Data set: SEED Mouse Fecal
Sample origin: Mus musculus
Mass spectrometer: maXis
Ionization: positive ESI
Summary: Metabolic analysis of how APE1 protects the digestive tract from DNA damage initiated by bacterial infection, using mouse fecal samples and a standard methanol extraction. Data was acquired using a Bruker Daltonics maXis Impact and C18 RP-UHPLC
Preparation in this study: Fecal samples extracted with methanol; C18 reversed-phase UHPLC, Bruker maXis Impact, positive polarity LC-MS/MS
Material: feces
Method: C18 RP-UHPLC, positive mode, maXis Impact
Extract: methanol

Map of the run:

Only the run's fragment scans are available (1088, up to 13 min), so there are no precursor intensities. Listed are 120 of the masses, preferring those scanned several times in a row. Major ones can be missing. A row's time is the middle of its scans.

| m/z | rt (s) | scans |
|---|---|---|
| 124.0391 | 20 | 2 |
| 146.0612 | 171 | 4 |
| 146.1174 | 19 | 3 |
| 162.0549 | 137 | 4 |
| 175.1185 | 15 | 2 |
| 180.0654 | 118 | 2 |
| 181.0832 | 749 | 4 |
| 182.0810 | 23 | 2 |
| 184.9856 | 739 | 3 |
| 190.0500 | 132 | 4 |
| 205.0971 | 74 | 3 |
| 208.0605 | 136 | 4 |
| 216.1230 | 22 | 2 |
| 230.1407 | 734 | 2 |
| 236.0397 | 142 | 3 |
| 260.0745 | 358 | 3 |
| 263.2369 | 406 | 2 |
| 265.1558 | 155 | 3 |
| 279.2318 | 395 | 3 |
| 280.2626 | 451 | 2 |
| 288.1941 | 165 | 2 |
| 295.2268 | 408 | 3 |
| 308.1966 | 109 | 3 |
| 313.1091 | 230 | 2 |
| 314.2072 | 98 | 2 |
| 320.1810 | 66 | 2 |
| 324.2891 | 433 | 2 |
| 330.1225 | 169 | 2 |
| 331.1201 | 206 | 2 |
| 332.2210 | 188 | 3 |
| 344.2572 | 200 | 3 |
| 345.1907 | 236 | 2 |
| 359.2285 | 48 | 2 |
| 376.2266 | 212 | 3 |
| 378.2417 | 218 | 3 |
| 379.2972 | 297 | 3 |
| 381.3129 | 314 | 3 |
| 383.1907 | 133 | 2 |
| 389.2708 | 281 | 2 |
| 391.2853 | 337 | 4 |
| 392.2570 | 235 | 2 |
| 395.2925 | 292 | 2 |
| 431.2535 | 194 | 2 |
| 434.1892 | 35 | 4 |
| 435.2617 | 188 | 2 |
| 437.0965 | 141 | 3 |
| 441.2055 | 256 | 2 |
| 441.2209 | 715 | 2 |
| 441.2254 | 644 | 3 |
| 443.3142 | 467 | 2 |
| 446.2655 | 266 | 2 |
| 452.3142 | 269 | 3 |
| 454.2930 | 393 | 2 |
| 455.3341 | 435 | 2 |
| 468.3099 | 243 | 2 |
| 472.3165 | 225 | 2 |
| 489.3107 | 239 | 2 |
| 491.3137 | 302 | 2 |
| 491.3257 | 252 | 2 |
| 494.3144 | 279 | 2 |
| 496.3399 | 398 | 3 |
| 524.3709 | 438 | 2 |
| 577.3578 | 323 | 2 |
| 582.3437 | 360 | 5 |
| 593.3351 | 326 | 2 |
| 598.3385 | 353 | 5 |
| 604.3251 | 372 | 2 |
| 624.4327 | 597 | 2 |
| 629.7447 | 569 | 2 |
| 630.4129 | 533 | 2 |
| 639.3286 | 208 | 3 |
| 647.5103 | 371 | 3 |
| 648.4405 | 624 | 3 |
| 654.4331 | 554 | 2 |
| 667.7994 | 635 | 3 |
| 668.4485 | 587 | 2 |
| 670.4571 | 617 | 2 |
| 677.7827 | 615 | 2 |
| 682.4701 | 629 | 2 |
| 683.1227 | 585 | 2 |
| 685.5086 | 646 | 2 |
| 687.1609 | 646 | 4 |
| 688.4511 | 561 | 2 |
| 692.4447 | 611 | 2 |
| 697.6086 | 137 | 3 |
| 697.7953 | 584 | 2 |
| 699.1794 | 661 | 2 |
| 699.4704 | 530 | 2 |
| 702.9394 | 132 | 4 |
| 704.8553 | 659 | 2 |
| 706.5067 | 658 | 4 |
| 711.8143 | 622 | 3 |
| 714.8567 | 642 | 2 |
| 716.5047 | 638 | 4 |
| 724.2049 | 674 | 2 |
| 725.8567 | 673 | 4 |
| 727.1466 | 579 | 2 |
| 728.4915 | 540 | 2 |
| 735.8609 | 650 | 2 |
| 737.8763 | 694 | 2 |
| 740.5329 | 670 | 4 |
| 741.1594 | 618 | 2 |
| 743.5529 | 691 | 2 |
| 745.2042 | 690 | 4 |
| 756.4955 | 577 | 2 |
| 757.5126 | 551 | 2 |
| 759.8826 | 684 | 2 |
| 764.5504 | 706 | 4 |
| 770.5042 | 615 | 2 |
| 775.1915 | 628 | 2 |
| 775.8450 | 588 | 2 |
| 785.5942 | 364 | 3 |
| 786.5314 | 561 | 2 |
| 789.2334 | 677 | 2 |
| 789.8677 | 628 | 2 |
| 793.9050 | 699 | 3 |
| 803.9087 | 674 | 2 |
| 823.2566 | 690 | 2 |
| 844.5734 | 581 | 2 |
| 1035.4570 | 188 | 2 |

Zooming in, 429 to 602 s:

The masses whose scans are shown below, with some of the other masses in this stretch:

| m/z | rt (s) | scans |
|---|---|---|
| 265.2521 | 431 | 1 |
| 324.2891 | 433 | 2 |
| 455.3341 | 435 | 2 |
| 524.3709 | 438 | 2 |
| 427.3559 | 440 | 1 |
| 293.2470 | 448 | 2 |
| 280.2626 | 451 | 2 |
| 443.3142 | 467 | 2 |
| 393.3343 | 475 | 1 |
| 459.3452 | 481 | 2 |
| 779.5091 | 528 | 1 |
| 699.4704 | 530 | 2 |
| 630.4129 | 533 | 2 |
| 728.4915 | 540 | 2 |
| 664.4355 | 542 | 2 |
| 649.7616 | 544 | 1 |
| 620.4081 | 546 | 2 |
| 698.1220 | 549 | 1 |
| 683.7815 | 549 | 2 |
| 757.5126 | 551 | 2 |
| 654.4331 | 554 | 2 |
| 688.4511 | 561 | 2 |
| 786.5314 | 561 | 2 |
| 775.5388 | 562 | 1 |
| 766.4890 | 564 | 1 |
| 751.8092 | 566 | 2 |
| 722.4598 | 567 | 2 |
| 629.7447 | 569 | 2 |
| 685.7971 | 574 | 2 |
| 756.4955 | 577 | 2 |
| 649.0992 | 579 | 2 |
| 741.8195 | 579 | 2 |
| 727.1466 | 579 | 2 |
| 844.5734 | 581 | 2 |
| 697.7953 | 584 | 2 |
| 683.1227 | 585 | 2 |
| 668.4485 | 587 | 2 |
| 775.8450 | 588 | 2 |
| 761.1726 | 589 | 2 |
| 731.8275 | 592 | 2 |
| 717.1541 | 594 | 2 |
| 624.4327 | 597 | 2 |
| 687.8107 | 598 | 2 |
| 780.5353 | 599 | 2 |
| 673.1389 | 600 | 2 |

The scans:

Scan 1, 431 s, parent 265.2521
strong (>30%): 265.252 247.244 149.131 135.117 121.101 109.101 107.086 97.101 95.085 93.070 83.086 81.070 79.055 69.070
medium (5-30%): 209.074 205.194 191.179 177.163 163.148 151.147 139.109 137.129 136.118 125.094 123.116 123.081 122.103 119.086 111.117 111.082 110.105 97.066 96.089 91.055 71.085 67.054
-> Composition C18H33O+; not identified further. A better scan would help confirm this. Estimated probability 0.95.
Assigned peaks:
- 67.054 C5H7+ loss of C13H26O
- 69.070 C5H9+ loss of C13H24O
- 71.085 C5H11+ loss of C13H22O
- 79.055 C6H7+ loss of C12H26O
- 81.070 C6H9+ loss of C12H24O
- 83.086 C6H11+ loss of C12H22O
- 91.055 C7H7+
- 93.070 C7H9+ loss of C11H24O
- 95.085 C7H11+ loss of C11H22O
- 97.066 C6H9O+ loss of C12H24
- 97.101 C7H13+ loss of C11H20O
- 107.086 C8H11+ loss of C10H22O
- 109.101 C8H13+ loss of C10H20O
- 111.117 C8H15+ loss of C10H18O
- 119.086 C9H11+
- 121.101 C9H13+ loss of C9H20O
- 123.081 C8H11O+ loss of C10H22
- 123.116 C9H15+ loss of C9H18O
- 135.117 C10H15+ loss of C8H18O
- 151.147 C11H19+ loss of C7H14O
- 163.148 C12H19+ loss of C6H14O
- 177.163 C13H21+ loss of C5H12O
- 191.179 C14H23+ loss of C4H10O
- 205.194 C15H25+ loss of C3H8O
- 247.244 C18H31+ loss of H2O
- 265.252 precursor

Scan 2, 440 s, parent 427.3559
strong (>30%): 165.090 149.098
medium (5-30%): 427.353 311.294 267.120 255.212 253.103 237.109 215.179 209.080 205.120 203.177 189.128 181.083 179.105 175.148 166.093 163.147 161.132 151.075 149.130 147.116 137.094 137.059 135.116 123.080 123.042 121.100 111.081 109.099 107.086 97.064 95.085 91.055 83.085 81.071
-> Tentative composition C29H47O2+. Estimated probability 0.81.
Assigned peaks:
- 81.071 C6H9+
- 83.085 C6H11+
- 91.055 C7H7+
- 95.085 C7H11+
- 97.064 C6H9O+
- 107.086 C8H11+
- 111.081 C7H11O+
- 121.100 C9H13+
- 123.080 C8H11O+
- 135.116 C10H15+
- 137.059 C8H9O2+
- 147.116 C11H15+
- 151.075 C9H11O2+
- 161.132 C12H17+
- 165.090 C10H13O2+
- 175.148 C13H19+
- 189.128 C13H17O+
- 215.179 C16H23+
- 255.212 C19H27+ loss of C10H20O2
- 311.294 C20H39O2+ loss of C9H8
- 427.353 precursor
Candidates for C29H46O2 [M+H]+, with the chance of each:
- Cholesta-3,5-dien-3-ol acetate, CC(=O)OC1=CC2=CCC3C(CCC4(C)C(C(C)CCCC(C)C)CCC34)C2(C)CC1 0.07
- CC(=O)OC1=CCC2(C)C(=C1)CCC1C2CCC2(C)C(C(C)CCCC(C)C)CCC12 0.03
- other 0.90

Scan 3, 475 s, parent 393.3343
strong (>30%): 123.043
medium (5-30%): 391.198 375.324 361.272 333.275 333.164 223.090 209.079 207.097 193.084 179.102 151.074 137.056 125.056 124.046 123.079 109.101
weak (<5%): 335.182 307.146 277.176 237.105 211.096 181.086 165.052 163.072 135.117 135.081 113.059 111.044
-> Ion C25H45O3+, likely [M+H]+ of C25H44O3; structure open. A better scan would help confirm this. Estimated probability 0.88.
Assigned peaks:
- 109.101 C8H13+
- 113.059 C6H9O2+
- 123.043 C7H7O2+
- 123.079 C8H11O+
- 135.081 C9H11O+
- 135.117 C10H15+
- 181.086 C10H13O3+
- 375.324 C25H43O2+ loss of H2O

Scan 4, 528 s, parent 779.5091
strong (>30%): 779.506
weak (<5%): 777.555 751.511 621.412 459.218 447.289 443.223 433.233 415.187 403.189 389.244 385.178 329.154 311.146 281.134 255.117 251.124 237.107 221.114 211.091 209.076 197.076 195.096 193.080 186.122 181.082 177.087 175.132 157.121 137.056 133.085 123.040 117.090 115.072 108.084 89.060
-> Neutral losses: CO to 751.511. Low-mass fragments fit 89.060 C4H9O2+. Possible markers: 89.060 (polyethylene glycol unit).

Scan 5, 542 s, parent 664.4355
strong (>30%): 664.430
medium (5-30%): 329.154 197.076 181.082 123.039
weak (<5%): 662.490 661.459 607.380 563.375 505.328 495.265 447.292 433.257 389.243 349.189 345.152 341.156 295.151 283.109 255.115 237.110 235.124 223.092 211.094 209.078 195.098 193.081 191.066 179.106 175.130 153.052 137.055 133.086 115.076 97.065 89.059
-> Tentative composition C30H66NO12S+. The call may need more than this one scan.

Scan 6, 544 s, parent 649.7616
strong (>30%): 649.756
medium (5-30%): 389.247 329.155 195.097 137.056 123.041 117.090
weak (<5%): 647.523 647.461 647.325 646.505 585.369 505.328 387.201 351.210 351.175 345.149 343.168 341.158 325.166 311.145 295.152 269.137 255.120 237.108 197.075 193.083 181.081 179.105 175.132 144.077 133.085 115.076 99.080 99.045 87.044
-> Low-mass fragments fit 99.045 C5H7O2+, 87.044 C4H7O2+.

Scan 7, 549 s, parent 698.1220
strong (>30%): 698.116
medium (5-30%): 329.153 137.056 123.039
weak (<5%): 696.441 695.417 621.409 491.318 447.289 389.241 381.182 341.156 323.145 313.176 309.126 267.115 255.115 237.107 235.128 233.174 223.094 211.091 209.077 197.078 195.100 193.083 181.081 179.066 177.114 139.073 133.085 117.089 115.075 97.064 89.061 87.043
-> Low-mass fragments fit 89.061 C4H9O2+, 87.043 C4H7O2+. Possible markers: 89.061 (polyethylene glycol unit).

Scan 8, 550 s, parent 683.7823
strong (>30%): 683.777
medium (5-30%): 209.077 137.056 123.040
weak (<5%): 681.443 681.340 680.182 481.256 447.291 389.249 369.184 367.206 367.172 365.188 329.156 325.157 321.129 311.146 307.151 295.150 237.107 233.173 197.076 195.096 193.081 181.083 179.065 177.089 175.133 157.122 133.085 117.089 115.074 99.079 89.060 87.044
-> Low-mass fragments fit 89.060 C4H9O2+, 87.044 C4H7O2+. Possible markers: 89.060 (polyethylene glycol unit).

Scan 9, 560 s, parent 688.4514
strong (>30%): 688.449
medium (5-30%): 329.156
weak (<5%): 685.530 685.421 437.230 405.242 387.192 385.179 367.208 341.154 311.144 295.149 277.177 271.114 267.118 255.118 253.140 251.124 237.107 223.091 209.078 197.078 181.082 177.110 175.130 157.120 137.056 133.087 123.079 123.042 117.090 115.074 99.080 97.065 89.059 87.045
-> Low-mass fragments fit 89.059 C4H9O2+, 87.045 C4H7O2+. Possible markers: 89.059 (polyethylene glycol unit).

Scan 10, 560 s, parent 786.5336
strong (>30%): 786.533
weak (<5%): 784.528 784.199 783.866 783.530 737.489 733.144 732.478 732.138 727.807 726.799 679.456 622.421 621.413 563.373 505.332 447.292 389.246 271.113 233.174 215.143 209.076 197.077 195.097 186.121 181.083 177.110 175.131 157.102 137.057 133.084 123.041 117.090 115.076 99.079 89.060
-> Low-mass fragments fit 157.102 C12H13+, 89.060 C4H9O2+. Possible markers: 89.060 (polyethylene glycol unit).

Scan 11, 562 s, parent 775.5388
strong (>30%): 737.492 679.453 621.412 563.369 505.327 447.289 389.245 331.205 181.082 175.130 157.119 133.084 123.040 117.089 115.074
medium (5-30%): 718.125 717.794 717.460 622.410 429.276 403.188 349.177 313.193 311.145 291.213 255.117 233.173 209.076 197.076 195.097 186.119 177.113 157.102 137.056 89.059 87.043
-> Low-mass fragments fit 157.102 C12H13+, 89.059 C4H9O2+, 87.043 C4H7O2+. Possible markers: 89.059 (polyethylene glycol unit).

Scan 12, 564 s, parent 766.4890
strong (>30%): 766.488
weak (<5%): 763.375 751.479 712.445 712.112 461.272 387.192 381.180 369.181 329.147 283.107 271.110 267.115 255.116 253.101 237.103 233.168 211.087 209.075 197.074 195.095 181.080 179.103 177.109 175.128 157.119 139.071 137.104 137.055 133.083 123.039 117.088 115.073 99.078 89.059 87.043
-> Low-mass fragments fit 89.059 C4H9O2+, 87.043 C4H7O2+. Possible markers: 89.059 (polyethylene glycol unit).

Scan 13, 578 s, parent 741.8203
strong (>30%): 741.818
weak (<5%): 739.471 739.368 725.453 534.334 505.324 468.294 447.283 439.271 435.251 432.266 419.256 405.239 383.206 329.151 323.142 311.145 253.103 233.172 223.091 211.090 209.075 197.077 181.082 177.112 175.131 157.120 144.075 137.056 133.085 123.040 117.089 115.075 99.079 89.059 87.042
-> Low-mass fragments fit 144.075 C5H10N3O2+, 89.059 C4H9O2+. Possible markers: 89.059 (polyethylene glycol unit).

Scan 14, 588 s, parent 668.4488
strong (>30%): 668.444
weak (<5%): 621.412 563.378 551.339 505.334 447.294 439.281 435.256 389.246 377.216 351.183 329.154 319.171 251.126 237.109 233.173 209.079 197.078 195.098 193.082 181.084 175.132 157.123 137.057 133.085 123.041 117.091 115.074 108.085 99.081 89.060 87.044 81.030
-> Low-mass fragments fit 89.060 C4H9O2+, 87.044 C4H7O2+. Possible markers: 89.060 (polyethylene glycol unit).

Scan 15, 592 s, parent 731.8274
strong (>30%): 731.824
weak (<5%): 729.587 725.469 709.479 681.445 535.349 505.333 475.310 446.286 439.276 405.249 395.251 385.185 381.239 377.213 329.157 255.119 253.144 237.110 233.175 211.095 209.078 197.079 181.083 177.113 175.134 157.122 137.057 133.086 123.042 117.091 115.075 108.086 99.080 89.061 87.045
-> Low-mass fragments fit 89.061 C4H9O2+, 87.045 C4H7O2+. Possible markers: 89.061 (polyethylene glycol unit).

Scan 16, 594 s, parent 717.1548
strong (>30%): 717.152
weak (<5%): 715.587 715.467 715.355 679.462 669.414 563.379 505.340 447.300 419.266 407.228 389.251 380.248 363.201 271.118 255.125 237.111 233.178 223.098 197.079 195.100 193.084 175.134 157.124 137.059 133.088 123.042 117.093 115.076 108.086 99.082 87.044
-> Low-mass fragments fit 157.124 C9H17O2+, 99.082 C6H11O+, 87.044 C4H7O2+.

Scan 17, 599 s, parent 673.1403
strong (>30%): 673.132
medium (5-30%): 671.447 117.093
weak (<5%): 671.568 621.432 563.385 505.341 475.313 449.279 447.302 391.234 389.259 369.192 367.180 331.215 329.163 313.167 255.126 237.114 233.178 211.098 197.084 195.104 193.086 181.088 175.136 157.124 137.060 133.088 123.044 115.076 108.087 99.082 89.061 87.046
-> Low-mass fragments fit 157.124 C9H17O2+, 87.046 C4H7O2+.

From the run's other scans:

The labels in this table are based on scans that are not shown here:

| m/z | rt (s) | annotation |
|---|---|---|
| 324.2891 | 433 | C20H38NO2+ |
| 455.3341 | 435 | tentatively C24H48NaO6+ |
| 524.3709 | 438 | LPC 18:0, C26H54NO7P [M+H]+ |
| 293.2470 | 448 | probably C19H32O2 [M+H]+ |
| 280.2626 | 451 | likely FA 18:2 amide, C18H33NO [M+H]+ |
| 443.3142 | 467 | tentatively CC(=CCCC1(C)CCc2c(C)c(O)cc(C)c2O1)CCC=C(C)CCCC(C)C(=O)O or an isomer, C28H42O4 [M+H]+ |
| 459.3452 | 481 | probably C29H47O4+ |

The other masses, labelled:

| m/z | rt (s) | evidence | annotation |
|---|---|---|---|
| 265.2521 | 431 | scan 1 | probably C18H33O+ |
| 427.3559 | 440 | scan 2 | tentatively C29H47O2+ |
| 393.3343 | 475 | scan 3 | probably C25H44O3 [M+H]+ |
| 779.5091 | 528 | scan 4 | unlabelled |
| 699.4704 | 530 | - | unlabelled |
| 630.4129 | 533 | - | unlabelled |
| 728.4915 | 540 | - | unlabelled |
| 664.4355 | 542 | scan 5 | tentatively C30H66NO12S+ |
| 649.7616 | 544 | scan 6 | unlabelled |
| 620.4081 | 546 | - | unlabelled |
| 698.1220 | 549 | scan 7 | unlabelled |
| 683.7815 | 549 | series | likely a PEG-type polymer or detergent, one of a series 44.026 Da apart in neutral mass |
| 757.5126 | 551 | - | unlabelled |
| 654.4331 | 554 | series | likely a PEG-type polymer or detergent, one of a series 44.026 Da apart in neutral mass |
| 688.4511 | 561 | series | likely a PEG-type polymer or detergent, one of a series 44.026 Da apart in neutral mass |
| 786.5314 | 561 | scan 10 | unlabelled |
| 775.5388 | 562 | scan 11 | unlabelled |
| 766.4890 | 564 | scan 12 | unlabelled |
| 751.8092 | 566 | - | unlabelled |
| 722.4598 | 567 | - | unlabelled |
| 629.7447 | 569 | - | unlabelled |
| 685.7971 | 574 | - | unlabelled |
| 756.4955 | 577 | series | likely a PEG-type polymer or detergent, one of a series 44.026 Da apart in neutral mass |
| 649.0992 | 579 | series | likely a PEG-type polymer or detergent, one of a series 44.026 Da apart in neutral mass |
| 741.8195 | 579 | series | likely a PEG-type polymer or detergent, one of a series 44.026 Da apart in neutral mass |
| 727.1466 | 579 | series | likely a PEG-type polymer or detergent, one of a series 44.026 Da apart in neutral mass |
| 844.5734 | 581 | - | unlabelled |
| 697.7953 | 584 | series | likely a PEG-type polymer or detergent, one of a series 44.026 Da apart in neutral mass |
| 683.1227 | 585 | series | likely a PEG-type polymer or detergent, one of a series 44.026 Da apart in neutral mass |
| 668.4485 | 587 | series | likely a PEG-type polymer or detergent, one of a series 44.026 Da apart in neutral mass |
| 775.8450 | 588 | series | likely a PEG-type polymer or detergent, one of a series 44.026 Da apart in neutral mass |
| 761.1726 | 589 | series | likely a PEG-type polymer or detergent, one of a series 44.026 Da apart in neutral mass |
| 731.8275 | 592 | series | likely a PEG-type polymer or detergent, one of a series 44.026 Da apart in neutral mass |
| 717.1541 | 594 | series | likely a PEG-type polymer or detergent, one of a series 44.026 Da apart in neutral mass |
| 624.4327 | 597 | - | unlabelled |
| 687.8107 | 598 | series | likely a PEG-type polymer or detergent, one of a series 44.026 Da apart in neutral mass |
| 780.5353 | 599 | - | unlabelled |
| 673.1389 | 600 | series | likely a PEG-type polymer or detergent, one of a series 44.026 Da apart in neutral mass |